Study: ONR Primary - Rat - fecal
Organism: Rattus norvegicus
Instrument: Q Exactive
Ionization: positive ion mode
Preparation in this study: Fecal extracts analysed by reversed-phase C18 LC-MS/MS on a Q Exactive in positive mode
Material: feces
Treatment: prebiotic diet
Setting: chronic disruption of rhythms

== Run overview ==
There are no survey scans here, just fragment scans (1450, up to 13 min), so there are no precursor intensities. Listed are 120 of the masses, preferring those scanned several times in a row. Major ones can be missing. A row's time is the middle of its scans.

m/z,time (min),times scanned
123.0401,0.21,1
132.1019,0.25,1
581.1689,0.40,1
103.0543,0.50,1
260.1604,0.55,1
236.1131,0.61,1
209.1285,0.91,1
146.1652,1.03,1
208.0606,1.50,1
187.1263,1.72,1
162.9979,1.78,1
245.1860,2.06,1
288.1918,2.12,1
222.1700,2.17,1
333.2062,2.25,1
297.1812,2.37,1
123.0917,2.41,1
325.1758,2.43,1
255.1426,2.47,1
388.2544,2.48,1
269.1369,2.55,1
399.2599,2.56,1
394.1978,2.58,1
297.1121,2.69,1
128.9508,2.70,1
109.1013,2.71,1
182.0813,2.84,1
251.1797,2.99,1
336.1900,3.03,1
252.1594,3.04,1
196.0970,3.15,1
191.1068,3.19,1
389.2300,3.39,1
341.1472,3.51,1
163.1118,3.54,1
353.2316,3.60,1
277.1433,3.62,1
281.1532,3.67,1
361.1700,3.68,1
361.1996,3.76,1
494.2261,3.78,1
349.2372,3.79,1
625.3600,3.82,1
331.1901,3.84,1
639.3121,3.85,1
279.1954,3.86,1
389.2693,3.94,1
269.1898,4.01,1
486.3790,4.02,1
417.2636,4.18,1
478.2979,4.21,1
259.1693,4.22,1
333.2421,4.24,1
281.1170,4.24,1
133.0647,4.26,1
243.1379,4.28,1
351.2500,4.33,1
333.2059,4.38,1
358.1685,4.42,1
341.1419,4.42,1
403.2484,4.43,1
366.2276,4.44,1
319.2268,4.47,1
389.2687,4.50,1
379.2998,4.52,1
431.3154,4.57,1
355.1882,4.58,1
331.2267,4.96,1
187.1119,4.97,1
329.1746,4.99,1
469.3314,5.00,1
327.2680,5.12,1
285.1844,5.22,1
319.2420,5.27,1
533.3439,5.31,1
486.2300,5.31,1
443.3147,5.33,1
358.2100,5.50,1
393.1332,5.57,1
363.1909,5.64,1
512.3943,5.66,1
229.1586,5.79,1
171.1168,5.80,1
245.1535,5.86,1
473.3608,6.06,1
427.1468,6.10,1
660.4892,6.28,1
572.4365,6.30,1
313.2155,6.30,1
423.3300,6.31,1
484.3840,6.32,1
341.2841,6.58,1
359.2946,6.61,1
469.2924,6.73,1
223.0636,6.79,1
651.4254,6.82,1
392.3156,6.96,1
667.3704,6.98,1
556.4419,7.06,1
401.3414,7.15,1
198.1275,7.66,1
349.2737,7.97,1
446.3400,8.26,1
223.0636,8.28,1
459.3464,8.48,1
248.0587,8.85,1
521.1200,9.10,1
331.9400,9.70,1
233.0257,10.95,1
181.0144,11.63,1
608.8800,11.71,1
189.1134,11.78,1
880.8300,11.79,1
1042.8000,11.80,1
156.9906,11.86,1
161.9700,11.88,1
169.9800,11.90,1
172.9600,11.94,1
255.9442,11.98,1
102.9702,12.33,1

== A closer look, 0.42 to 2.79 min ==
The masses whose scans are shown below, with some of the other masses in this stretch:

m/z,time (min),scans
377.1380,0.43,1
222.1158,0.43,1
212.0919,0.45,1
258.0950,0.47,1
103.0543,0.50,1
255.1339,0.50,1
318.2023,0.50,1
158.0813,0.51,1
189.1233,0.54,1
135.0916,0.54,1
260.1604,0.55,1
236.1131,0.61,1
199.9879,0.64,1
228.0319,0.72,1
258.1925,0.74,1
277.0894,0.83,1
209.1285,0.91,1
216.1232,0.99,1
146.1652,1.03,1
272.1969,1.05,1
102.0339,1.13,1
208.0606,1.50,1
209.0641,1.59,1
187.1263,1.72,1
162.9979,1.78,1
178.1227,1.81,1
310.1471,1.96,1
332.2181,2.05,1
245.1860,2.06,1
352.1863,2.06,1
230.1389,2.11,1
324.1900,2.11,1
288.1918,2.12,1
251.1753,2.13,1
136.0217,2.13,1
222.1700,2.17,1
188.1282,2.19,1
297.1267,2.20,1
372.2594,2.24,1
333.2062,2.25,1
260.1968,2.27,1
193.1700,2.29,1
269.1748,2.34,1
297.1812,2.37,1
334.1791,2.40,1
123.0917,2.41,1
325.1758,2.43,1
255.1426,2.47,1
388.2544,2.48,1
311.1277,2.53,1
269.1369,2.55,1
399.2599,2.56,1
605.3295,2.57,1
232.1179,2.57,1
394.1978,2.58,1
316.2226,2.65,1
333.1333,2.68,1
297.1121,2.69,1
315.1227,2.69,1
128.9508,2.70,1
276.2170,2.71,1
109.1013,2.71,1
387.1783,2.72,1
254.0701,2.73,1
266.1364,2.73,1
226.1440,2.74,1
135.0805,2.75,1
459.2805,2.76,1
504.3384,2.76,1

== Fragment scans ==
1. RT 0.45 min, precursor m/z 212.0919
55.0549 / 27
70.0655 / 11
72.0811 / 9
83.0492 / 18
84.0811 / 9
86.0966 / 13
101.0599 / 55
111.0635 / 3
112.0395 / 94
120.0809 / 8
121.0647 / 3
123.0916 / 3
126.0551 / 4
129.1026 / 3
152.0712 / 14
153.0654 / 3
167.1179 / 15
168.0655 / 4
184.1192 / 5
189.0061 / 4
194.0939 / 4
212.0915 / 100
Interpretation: Likely formula C10H13NO4 ([M+H]+, ion C10H14NO4+). Estimated probability 0.81.
Peak assignments:
- 212.0915: C10H14NO4+ (precursor)
- 152.0712: C8H10NO2+ (C2H4O2 lost)
- 126.0551: C6H8NO2+ (C4H6O2 lost)
- 120.0809: C8H10N+ (C2H4O4 lost)
- 112.0395: C5H6NO2+ (C5H8O2 lost)
- 101.0599: C5H9O2+ (C5H5NO2 lost)
- 84.0811: C5H10N+ (C5H4O4 lost)
- 83.0492: C5H7O+ (C5H7NO3 lost)
- 72.0811: C4H10N+ (C6H4O4 lost)
- 70.0655: C4H8N+ (C6H6O4 lost)
- 55.0549: C4H7+ (C6H7NO4 lost)

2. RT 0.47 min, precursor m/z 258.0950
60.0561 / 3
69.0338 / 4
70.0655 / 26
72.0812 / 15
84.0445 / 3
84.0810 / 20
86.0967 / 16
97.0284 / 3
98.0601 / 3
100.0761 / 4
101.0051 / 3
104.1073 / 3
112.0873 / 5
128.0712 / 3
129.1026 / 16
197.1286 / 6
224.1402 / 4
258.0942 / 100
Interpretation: The ion is C9H17NNaO6+. Another ion of the same compound would help confirm this. Estimated probability 0.92.
Peak assignments:
- 258.0942: C9H17NNaO6+ (precursor)
- 128.0712: C6H10NO2+ (C3H7NaO4 lost)
- 104.1073: C5H14NO+ (C4H3NaO5 lost)
- 100.0761: C5H10NO+ (C4H7NaO5 lost)
- 98.0601: C5H8NO+ (C4H9NaO5 lost)
- 97.0284: C5H5O2+
- 86.0967: C5H12N+ (C4H5NaO6 lost)
- 84.0810: C5H10N+ (C4H7NaO6 lost)
- 84.0445: C4H6NO+ (C5H11NaO5 lost)
- 72.0812: C4H10N+ (C5H7NaO6 lost)
- 70.0655: C4H8N+ (C5H9NaO6 lost)
- 69.0338: C4H5O+ (C5H12NNaO5 lost)

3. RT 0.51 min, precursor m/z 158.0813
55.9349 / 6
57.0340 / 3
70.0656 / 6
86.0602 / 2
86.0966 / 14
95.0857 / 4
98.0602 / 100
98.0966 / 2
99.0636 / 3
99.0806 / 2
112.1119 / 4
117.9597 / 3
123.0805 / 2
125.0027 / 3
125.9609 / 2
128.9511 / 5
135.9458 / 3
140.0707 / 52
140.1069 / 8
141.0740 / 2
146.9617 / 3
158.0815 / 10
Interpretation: Likely formula C7H11NO3 ([M+H]+, ion C7H12NO3+). Estimated probability 0.94.
Candidates for C7H11NO3 [M+H]+, with the chance of each:
- N-acetylproline, CC(=O)N1CCCC1C(=O)O, p=0.07
- 2-oxo-1-pyrrolidinepropionate, O=C(O)CCN1CCCC1=O, p=0.05
- not listed, p=0.88
Peak assignments:
- 158.0815: C7H12NO3+ (precursor)
- 140.0707: C7H10NO2+ (H2O lost)
- 98.0602: C5H8NO+ (C2H4O2 lost)
- 86.0966: C5H12N+ (C2O3 lost)
- 70.0656: C4H8N+ (C3H4O3 lost)

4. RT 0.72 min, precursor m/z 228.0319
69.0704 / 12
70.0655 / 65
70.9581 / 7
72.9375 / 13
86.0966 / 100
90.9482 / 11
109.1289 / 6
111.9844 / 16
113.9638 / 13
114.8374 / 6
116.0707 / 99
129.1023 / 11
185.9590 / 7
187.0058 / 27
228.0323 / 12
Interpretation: Likely iron adduct ion: FeC8H14NO3+. A better scan would help confirm this. Estimated probability 0.81.

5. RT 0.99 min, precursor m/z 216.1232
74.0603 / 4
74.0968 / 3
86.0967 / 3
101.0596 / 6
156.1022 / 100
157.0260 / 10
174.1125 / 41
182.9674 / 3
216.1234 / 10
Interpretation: The ion is C10H18NO4+. Estimated probability 0.99.
Peak assignments:
- 216.1234: C10H18NO4+ (precursor)
- 174.1125: C8H16NO3+ (C2H2O lost)
- 156.1022: C8H14NO2+ (C2H4O2 lost)
- 101.0596: C5H9O2+ (C5H9NO2 lost)
- 74.0603: C3H8NO+ (C7H10O3 lost)

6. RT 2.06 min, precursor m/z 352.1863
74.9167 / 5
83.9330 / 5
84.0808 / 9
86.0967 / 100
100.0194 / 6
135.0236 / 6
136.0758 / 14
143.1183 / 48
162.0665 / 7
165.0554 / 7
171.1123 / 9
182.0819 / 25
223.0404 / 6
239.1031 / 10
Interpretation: Likely formula C17H25N3O5 ([M+H]+, ion C17H26N3O5+). Estimated probability 0.98. Likely class: Polypeptides.
Candidates for C17H25N3O5 [M+H]+, with the chance of each:
- Ile-Gly-Tyr, CCC(C)C(N)C(=O)NCC(=O)NC(Cc1ccc(O)cc1)C(=O)O, p=0.47
- Gly-Leu-Tyr, CC(C)CC(NC(=O)CN)C(=O)NC(Cc1ccc(O)cc1)C(=O)O, p=0.05
- Leu-Gly-Tyr, CC(C)CC(N)C(=O)NCC(=O)NC(Cc1ccc(O)cc1)C(=O)O, p=0.03
- not listed, p=0.45
Peak assignments:
- 239.1031: C11H15N2O4+ (C6H11NO lost)
- 182.0819: C9H12NO3+ (C8H14N2O2 lost)
- 171.1123: C8H15N2O2+ (C9H11NO3 lost)
- 165.0554: C9H9O3+ (C8H17N3O2 lost)
- 162.0665: C8H8N3O+ (C9H18O4 lost)
- 143.1183: C7H15N2O+
- 136.0758: C8H10NO+
- 86.0967: C5H12N+
- 84.0808: C5H10N+

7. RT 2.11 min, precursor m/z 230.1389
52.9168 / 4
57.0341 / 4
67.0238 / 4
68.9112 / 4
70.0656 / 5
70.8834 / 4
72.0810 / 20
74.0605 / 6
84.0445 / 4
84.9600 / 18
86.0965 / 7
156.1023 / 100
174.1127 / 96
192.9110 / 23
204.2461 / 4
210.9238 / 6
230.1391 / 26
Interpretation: Best ion formula, uncertain: C11H20NO4+. Another ion of the same compound would help confirm this. Estimated probability 0.56.
Peak assignments:
- 230.1391: C11H20NO4+ (precursor)
- 174.1127: C8H16NO3+ (C3H4O lost)
- 156.1023: C8H14NO2+ (C3H6O2 lost)
- 86.0965: C5H12N+ (C6H8O4 lost)
- 74.0605: C3H8NO+ (C8H12O3 lost)
- 72.0810: C4H10N+ (C7H10O4 lost)
- 70.0656: C4H8N+ (C7H12O4 lost)

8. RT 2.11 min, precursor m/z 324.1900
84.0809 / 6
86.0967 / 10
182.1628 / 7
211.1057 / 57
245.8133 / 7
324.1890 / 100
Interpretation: Best ion formula, uncertain: C14H27N3NaO4+. A better scan would help confirm this. Estimated probability 0.73.
Peak assignments:
- 324.1890: C14H27N3NaO4+ (precursor)
- 211.1057: C8H16N2NaO3+ (C6H11NO lost)
- 182.1628: C8H21N3Na+ (C6H6O4 lost)
- 86.0967: C5H12N+
- 84.0809: C5H10N+

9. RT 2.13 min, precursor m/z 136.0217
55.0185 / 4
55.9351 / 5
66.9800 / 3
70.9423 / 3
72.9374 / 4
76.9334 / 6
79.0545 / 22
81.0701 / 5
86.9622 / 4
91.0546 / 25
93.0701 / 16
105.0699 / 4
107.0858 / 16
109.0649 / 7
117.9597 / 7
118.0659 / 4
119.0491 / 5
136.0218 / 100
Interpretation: Best ion formula, uncertain: C7H6NS+. A better scan would help confirm this.

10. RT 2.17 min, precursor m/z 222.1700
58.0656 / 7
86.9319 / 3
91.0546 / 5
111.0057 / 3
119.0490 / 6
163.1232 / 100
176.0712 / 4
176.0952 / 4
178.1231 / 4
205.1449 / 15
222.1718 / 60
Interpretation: Likely formula C11H19N5 ([M+H]+, ion C11H20N5+). Estimated probability 0.95.
Peak assignments:
- 222.1718: C11H20N5+ (precursor)
- 205.1449: C11H17N4+ (NH3 lost)
- 163.1232: C10H15N2+ (CH5N3 lost)
- 91.0546: C7H7+ (C4H13N5 lost)
- 58.0656: C3H8N+ (C8H12N4 lost)

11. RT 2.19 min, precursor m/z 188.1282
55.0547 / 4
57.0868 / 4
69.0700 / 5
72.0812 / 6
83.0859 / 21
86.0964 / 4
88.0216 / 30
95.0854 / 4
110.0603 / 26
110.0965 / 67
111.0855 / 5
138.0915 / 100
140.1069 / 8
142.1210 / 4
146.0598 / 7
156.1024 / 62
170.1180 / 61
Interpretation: Likely formula C9H17NO3 ([M+H]+, ion C9H18NO3+). Estimated probability 0.96.
Peak assignments:
- 170.1180: C9H16NO2+ (H2O lost)
- 156.1024: C8H14NO2+ (CH4O lost)
- 140.1069: C8H14NO+ (CH4O2 lost)
- 138.0915: C8H12NO+
- 110.0965: C7H12N+ (C2H6O3 lost)
- 110.0603: C6H8NO+
- 95.0854: C7H11+ (C2H7NO3 lost)
- 86.0964: C5H12N+ (C4H6O3 lost)
- 83.0859: C6H11+ (C3H7NO3 lost)
- 72.0812: C4H10N+ (C5H8O3 lost)
- 69.0700: C5H9+ (C4H9NO3 lost)

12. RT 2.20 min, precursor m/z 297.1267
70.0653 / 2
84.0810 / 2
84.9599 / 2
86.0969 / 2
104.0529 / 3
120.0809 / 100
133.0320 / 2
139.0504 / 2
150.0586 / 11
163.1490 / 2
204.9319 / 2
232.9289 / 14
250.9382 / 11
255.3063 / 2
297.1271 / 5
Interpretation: [M+H]+ of C14H20N2O3S. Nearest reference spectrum H-Phe-Met-OH, CSCCC(NC(=O)C(N)Cc1ccccc1)C(=O)O; the fit is partial, so an isomer is as likely. Class: Organic acids and derivatives / Carboxylic acids and derivatives.
Peak assignments:
- 297.1271: C14H21N2O3S+ (precursor)
- 150.0586: C5H12NO2S+ (C9H9NO lost)
- 133.0320: C5H9O2S+ (C9H12N2O lost)
- 120.0809: C8H10N+ (C6H11NO3S lost)
- 104.0529: C4H10NS+ (C10H11NO3 lost)
- 86.0969: C5H12N+
- 84.0810: C5H10N+
- 70.0653: C4H8N+

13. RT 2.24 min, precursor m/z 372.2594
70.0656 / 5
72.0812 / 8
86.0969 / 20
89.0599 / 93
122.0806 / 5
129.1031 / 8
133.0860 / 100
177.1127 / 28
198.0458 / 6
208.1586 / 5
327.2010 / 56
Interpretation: Likely formula C16H34O8 ([M+NH4]+, ion C16H38NO8+). Estimated probability 0.92. Likely class: Organooxygen compounds.
Candidates for C16H34O8 [M+NH4]+, with the chance of each:
- CCOCCOCCOCCOCCOCCOCCOCCO, p=0.20
- not listed, p=0.80
Peak assignments:
- 327.2010: C14H31O8+ (C2H7N lost)
- 177.1127: C8H17O4+
- 133.0860: C6H13O3+
- 89.0599: C4H9O2+

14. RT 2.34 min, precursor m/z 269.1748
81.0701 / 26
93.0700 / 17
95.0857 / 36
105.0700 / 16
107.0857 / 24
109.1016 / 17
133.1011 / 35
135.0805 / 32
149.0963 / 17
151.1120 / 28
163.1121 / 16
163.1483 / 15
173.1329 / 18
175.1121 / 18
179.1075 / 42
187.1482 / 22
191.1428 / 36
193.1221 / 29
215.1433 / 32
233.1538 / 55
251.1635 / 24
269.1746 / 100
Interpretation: Likely formula C15H24O4 ([M+H]+, ion C15H25O4+). Estimated probability 0.88.
Candidates for C15H24O4 [M+H]+, with the chance of each:
- Deoxydihydro-artemisinin, CC1CCC2C(C)C(O)OC3OC4(C)CCC1C32O4, p=0.10
- CC1CCC2C(C)COC3OC4(C)CCC1C32OO4, p=0.03
- not listed, p=0.87
Peak assignments:
- 269.1746: C15H25O4+ (precursor)
- 251.1635: C15H23O3+ (H2O lost)
- 233.1538: C15H21O2+ (2 H2O lost)
- 215.1433: C15H19O+ (3 H2O lost)
- 193.1221: C12H17O2+ (C3H8O2 lost)
- 191.1428: C13H19O+ (C2H6O3 lost)
- 187.1482: C14H19+
- 179.1075: C11H15O2+ (C4H10O2 lost)
- 175.1121: C12H15O+
- 173.1329: C13H17+
- 163.1483: C12H19+ (C3H6O4 lost)
- 163.1121: C11H15O+ (C4H10O3 lost)
- 151.1120: C10H15O+ (C5H10O3 lost)
- 149.0963: C10H13O+ (C5H12O3 lost)
- 135.0805: C9H11O+ (C6H14O3 lost)
- 133.1011: C10H13+ (C5H12O4 lost)
- 109.1016: C8H13+ (C7H12O4 lost)
- 107.0857: C8H11+ (C7H14O4 lost)
- 105.0700: C8H9+ (C7H16O4 lost)
- 95.0857: C7H11+ (C8H14O4 lost)
- 93.0700: C7H9+ (C8H16O4 lost)
- 81.0701: C6H9+ (C9H16O4 lost)

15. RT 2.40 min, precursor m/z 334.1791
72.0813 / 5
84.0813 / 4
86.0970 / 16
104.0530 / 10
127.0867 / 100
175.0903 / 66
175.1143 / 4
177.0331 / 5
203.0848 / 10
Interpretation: Likely formula C14H27N3O4S ([M+H]+, ion C14H28N3O4S+). Estimated probability 0.96.
Candidates for C14H27N3O4S [M+H]+, with the chance of each:
- Ala-Met-Ile, CCC(C)C(NC(=O)C(CCSC)NC(=O)C(C)N)C(=O)O, p=0.25
- not listed, p=0.75
Peak assignments:
- 203.0848: C8H15N2O2S+ (C6H13NO2 lost)
- 175.0903: C7H15N2OS+ (C7H13NO3 lost)
- 127.0867: C6H11N2O+
- 104.0530: C4H10NS+
- 86.0970: C5H12N+
- 84.0813: C5H10N+
- 72.0813: C4H10N+

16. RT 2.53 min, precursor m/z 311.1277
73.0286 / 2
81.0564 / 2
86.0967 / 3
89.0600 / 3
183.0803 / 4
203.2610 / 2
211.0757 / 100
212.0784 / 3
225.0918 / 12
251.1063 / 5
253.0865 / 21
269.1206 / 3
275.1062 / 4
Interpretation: The ion is C19H19O4+. Estimated probability 1.00.
Peak assignments:
- 253.0865: C16H13O3+ (C3H6O lost)
- 251.1063: C17H15O2+ (C2H4O2 lost)
- 225.0918: C15H13O2+ (C4H6O2 lost)
- 211.0757: C14H11O2+ (C5H8O2 lost)
- 183.0803: C13H11O+ (C6H8O3 lost)

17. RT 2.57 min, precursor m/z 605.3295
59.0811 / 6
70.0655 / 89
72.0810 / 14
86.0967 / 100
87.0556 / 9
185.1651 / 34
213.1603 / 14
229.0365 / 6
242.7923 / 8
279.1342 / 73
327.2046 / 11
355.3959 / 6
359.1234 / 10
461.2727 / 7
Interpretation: Likely formula C29H44N6O8 ([M+H]+, ion C29H45N6O8+). Estimated probability 0.96. Likely class: Polypeptides.
Peak assignments:
- 461.2727: C19H37N6O7+ (C10H8O lost)
- 359.1234: C18H19N2O6+
- 279.1342: C14H19N2O4+
- 213.1603: C11H21N2O2+
- 185.1651: C10H21N2O+
- 87.0556: C3H7N2O+
- 86.0967: C5H12N+
- 72.0810: C4H10N+
- 70.0655: C4H8N+

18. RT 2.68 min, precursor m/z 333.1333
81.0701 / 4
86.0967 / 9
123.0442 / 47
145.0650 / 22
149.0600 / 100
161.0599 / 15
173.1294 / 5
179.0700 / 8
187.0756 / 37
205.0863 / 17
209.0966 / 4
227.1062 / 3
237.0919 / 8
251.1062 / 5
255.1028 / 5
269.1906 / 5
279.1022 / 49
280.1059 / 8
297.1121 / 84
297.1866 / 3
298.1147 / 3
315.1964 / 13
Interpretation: The ion is C18H21O6+. Estimated probability 1.00.
Peak assignments:
- 297.1121: C18H17O4+ (2 H2O lost)
- 279.1022: C18H15O3+ (3 H2O lost)
- 255.1028: C16H15O3+ (C2H6O3 lost)
- 251.1062: C17H15O2+
- 237.0919: C16H13O2+
- 209.0966: C15H13O+ (C3H8O5 lost)
- 205.0863: C12H13O3+ (C6H8O3 lost)
- 187.0756: C12H11O2+ (C6H10O4 lost)
- 179.0700: C10H11O3+ (C8H10O3 lost)
- 161.0599: C10H9O2+ (C8H12O4 lost)
- 149.0600: C9H9O2+ (C9H12O4 lost)
- 145.0650: C10H9O+ (C8H12O5 lost)
- 123.0442: C7H7O2+

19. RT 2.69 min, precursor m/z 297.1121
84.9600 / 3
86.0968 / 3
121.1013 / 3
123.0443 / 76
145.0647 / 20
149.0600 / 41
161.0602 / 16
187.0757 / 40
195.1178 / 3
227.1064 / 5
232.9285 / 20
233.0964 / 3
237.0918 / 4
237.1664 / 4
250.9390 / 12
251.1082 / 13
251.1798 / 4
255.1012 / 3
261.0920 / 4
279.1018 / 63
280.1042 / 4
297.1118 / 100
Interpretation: The ion is C18H17O4+. Estimated probability 1.00.
Peak assignments:
- 297.1118: C18H17O4+ (precursor)
- 279.1018: C18H15O3+ (H2O lost)
- 261.0920: C18H13O2+ (2 H2O lost)
- 237.0918: C16H13O2+ (C2H4O2 lost)
- 227.1064: C15H15O2+ (C3H2O2 lost)
- 187.0757: C12H11O2+ (C6H6O2 lost)
- 161.0602: C10H9O2+ (C8H8O2 lost)
- 149.0600: C9H9O2+ (C9H8O2 lost)
- 145.0647: C10H9O+ (C8H8O3 lost)
- 123.0443: C7H7O2+ (C11H10O2 lost)

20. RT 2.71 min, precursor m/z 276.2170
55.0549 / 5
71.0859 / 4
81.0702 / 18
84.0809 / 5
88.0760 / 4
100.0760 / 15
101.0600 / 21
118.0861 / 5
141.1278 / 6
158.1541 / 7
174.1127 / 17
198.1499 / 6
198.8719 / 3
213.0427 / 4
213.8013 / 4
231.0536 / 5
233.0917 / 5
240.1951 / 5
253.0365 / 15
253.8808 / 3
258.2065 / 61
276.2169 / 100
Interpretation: Likely formula C14H29NO4 ([M+H]+, ion C14H30NO4+). Estimated probability 0.81.
Peak assignments:
- 276.2169: C14H30NO4+ (precursor)
- 258.2065: C14H28NO3+ (H2O lost)
- 240.1951: C14H26NO2+ (2 H2O lost)
- 198.1499: C11H20NO2+
- 174.1127: C8H16NO3+ (C6H14O lost)
- 158.1541: C9H20NO+ (C5H10O3 lost)
- 141.1278: C9H17O+ (C5H13NO3 lost)
- 118.0861: C5H12NO2+ (C9H18O2 lost)
- 101.0600: C5H9O2+ (C9H21NO2 lost)
- 100.0760: C5H10NO+ (C9H20O3 lost)
- 88.0760: C4H10NO+ (C10H20O3 lost)
- 84.0809: C5H10N+ (C9H20O4 lost)
- 81.0702: C6H9+
- 71.0859: C5H11+
- 55.0549: C4H7+

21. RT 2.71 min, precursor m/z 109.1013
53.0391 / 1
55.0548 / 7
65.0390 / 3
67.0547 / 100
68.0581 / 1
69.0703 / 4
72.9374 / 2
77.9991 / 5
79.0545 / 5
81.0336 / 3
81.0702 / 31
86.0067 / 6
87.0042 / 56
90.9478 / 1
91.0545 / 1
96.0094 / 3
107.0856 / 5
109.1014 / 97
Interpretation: The ion is C8H13+. Estimated probability 1.00.
Peak assignments:
- 109.1014: C8H13+ (precursor)
- 81.0702: C6H9+ (C2H4 lost)
- 79.0545: C6H7+ (C2H6 lost)
- 67.0547: C5H7+ (C3H6 lost)
- 55.0548: C4H7+ (C4H6 lost)

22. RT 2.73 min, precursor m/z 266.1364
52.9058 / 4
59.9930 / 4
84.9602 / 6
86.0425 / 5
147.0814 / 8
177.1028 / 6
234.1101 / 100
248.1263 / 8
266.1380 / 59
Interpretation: Best ion formula, uncertain: C12H21NNaO4+. Estimated probability 0.89.
Peak assignments:
- 266.1380: C12H21NNaO4+ (precursor)
- 248.1263: C12H19NNaO3+ (H2O lost)
- 234.1101: C11H17NNaO3+ (CH4O lost)
- 147.0814: C10H11O+

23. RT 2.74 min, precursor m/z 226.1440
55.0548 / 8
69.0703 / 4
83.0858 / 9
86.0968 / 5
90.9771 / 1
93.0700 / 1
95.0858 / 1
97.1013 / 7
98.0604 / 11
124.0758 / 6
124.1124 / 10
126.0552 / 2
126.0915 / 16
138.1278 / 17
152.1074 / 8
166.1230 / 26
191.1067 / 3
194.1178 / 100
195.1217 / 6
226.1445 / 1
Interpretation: Likely formula C12H19NO3 ([M+H]+, ion C12H20NO3+). Estimated probability 0.88.
Peak assignments:
- 226.1445: C12H20NO3+ (precursor)
- 194.1178: C11H16NO2+ (CH4O lost)
- 166.1230: C10H16NO+ (C2H4O2 lost)
- 152.1074: C9H14NO+ (C3H6O2 lost)
- 138.1278: C9H16N+ (C3H4O3 lost)
- 126.0915: C7H12NO+ (C5H8O2 lost)
- 124.1124: C8H14N+ (C4H6O3 lost)
- 124.0758: C7H10NO+ (C5H10O2 lost)
- 98.0604: C5H8NO+ (C7H12O2 lost)
- 97.1013: C7H13+ (C5H7NO3 lost)
- 86.0968: C5H12N+ (C7H8O3 lost)
- 83.0858: C6H11+ (C6H9NO3 lost)
- 55.0548: C4H7+ (C8H13NO3 lost)

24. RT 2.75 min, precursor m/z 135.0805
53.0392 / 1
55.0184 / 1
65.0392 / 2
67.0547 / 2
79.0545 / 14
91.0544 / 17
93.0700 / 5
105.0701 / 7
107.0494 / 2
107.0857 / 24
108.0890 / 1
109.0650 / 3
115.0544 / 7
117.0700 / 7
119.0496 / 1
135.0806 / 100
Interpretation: The ion is C9H11O+. Estimated probability 1.00.
Peak assignments:
- 135.0806: C9H11O+ (precursor)
- 117.0700: C9H9+ (H2O lost)
- 109.0650: C7H9O+ (C2H2 lost)
- 107.0857: C8H11+ (CO lost)
- 107.0494: C7H7O+ (C2H4 lost)
- 105.0701: C8H9+ (CH2O lost)
- 93.0700: C7H9+ (C2H2O lost)
- 91.0544: C7H7+ (C2H4O lost)
- 79.0545: C6H7+ (C3H4O lost)
- 67.0547: C5H7+ (C4H4O lost)
- 65.0392: C5H5+ (C4H6O lost)

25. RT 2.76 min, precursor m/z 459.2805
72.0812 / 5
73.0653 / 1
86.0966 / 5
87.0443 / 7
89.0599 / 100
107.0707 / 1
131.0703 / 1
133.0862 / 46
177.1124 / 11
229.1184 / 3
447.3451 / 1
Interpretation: [M+H]+ of C20H42O11: decaethylene glycol, OCCOCCOCCOCCOCCOCCOCCOCCOCCOCCO. Estimated probability 0.91. Likely class: Organooxygen compounds.
Candidates for C20H42O11 [M+H]+, with the chance of each:
- decaethylene glycol, OCCOCCOCCOCCOCCOCCOCCOCCOCCOCCO, p=0.91
- not listed, p=0.09
Peak assignments:
- 177.1124: C8H17O4+ (piece *CCOCCOCCOCCO)
- 133.0862: C6H13O3+ (piece *CCOCCOCCO)
- 89.0599: C4H9O2+ (piece *CCOCCO)
- 87.0443: C4H7O2+

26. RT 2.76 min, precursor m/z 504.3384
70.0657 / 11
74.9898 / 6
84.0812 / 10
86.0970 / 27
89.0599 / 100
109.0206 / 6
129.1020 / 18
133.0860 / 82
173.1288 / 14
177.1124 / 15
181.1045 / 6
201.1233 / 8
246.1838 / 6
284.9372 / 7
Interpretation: The ion is C22H50NO11+. Estimated probability 0.97. Likely class: Organooxygen compounds.
Peak assignments:
- 177.1124: C8H17O4+
- 133.0860: C6H13O3+
- 89.0599: C4H9O2+

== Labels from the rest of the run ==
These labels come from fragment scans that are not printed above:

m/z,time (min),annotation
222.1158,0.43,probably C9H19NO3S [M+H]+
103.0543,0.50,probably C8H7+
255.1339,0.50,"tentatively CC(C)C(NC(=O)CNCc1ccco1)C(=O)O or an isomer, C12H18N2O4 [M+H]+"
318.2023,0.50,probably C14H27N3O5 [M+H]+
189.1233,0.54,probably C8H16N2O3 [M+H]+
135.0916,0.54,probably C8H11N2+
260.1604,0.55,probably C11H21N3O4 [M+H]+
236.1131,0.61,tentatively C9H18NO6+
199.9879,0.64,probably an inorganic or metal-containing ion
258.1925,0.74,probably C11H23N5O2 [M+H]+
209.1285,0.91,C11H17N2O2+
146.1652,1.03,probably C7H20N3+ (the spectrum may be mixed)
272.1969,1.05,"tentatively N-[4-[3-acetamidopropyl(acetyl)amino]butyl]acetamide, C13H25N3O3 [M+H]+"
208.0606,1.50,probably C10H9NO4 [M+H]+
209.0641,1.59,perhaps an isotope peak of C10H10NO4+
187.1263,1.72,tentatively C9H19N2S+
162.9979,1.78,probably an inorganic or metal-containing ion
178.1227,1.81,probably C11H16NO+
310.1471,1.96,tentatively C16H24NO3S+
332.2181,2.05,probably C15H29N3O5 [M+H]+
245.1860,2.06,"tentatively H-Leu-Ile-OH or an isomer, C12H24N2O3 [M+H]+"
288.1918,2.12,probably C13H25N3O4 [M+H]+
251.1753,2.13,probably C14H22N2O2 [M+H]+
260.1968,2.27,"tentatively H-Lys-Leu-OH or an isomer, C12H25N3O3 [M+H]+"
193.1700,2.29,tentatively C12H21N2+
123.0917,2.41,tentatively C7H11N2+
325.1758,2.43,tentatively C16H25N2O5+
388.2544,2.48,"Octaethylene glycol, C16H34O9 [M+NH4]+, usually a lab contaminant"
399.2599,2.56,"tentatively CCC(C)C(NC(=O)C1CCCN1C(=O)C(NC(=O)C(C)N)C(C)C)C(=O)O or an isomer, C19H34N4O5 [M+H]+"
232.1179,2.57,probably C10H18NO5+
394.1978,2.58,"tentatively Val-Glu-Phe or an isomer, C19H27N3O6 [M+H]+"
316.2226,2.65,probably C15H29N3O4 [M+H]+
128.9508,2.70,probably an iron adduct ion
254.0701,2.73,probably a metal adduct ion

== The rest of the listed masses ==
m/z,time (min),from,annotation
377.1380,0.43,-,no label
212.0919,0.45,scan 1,probably C10H13NO4 [M+H]+
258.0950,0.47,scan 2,probably C9H17NNaO6+
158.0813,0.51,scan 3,probably C7H11NO3 [M+H]+
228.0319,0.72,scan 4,probably an iron adduct ion
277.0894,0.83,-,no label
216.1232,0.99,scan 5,C10H18NO4+
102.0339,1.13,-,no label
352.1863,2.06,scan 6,probably C17H25N3O5 [M+H]+
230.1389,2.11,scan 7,tentatively C11H20NO4+
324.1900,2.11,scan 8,tentatively C14H27N3NaO4+
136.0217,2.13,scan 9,tentatively C7H6NS+
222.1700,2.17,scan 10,probably C11H19N5 [M+H]+
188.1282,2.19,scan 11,probably C9H17NO3 [M+H]+
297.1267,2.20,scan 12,"tentatively H-Phe-Met-OH or an isomer, C14H20N2O3S [M+H]+"
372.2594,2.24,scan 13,probably C16H34O8 [M+NH4]+
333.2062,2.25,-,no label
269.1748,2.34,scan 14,probably C15H24O4 [M+H]+
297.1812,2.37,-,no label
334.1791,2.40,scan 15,probably C14H27N3O4S [M+H]+
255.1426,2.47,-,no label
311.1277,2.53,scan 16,C19H19O4+
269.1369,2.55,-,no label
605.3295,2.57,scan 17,probably C29H44N6O8 [M+H]+
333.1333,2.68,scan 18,C18H21O6+
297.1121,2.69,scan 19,C18H17O4+
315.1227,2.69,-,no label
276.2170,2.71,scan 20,probably C14H29NO4 [M+H]+
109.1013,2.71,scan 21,C8H13+
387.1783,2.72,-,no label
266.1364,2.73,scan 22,tentatively C12H21NNaO4+
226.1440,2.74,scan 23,probably C12H19NO3 [M+H]+
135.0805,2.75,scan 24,C9H11O+
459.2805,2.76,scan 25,"decaethylene glycol, C20H42O11 [M+H]+, usually a lab contaminant"
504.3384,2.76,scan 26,C22H50NO11+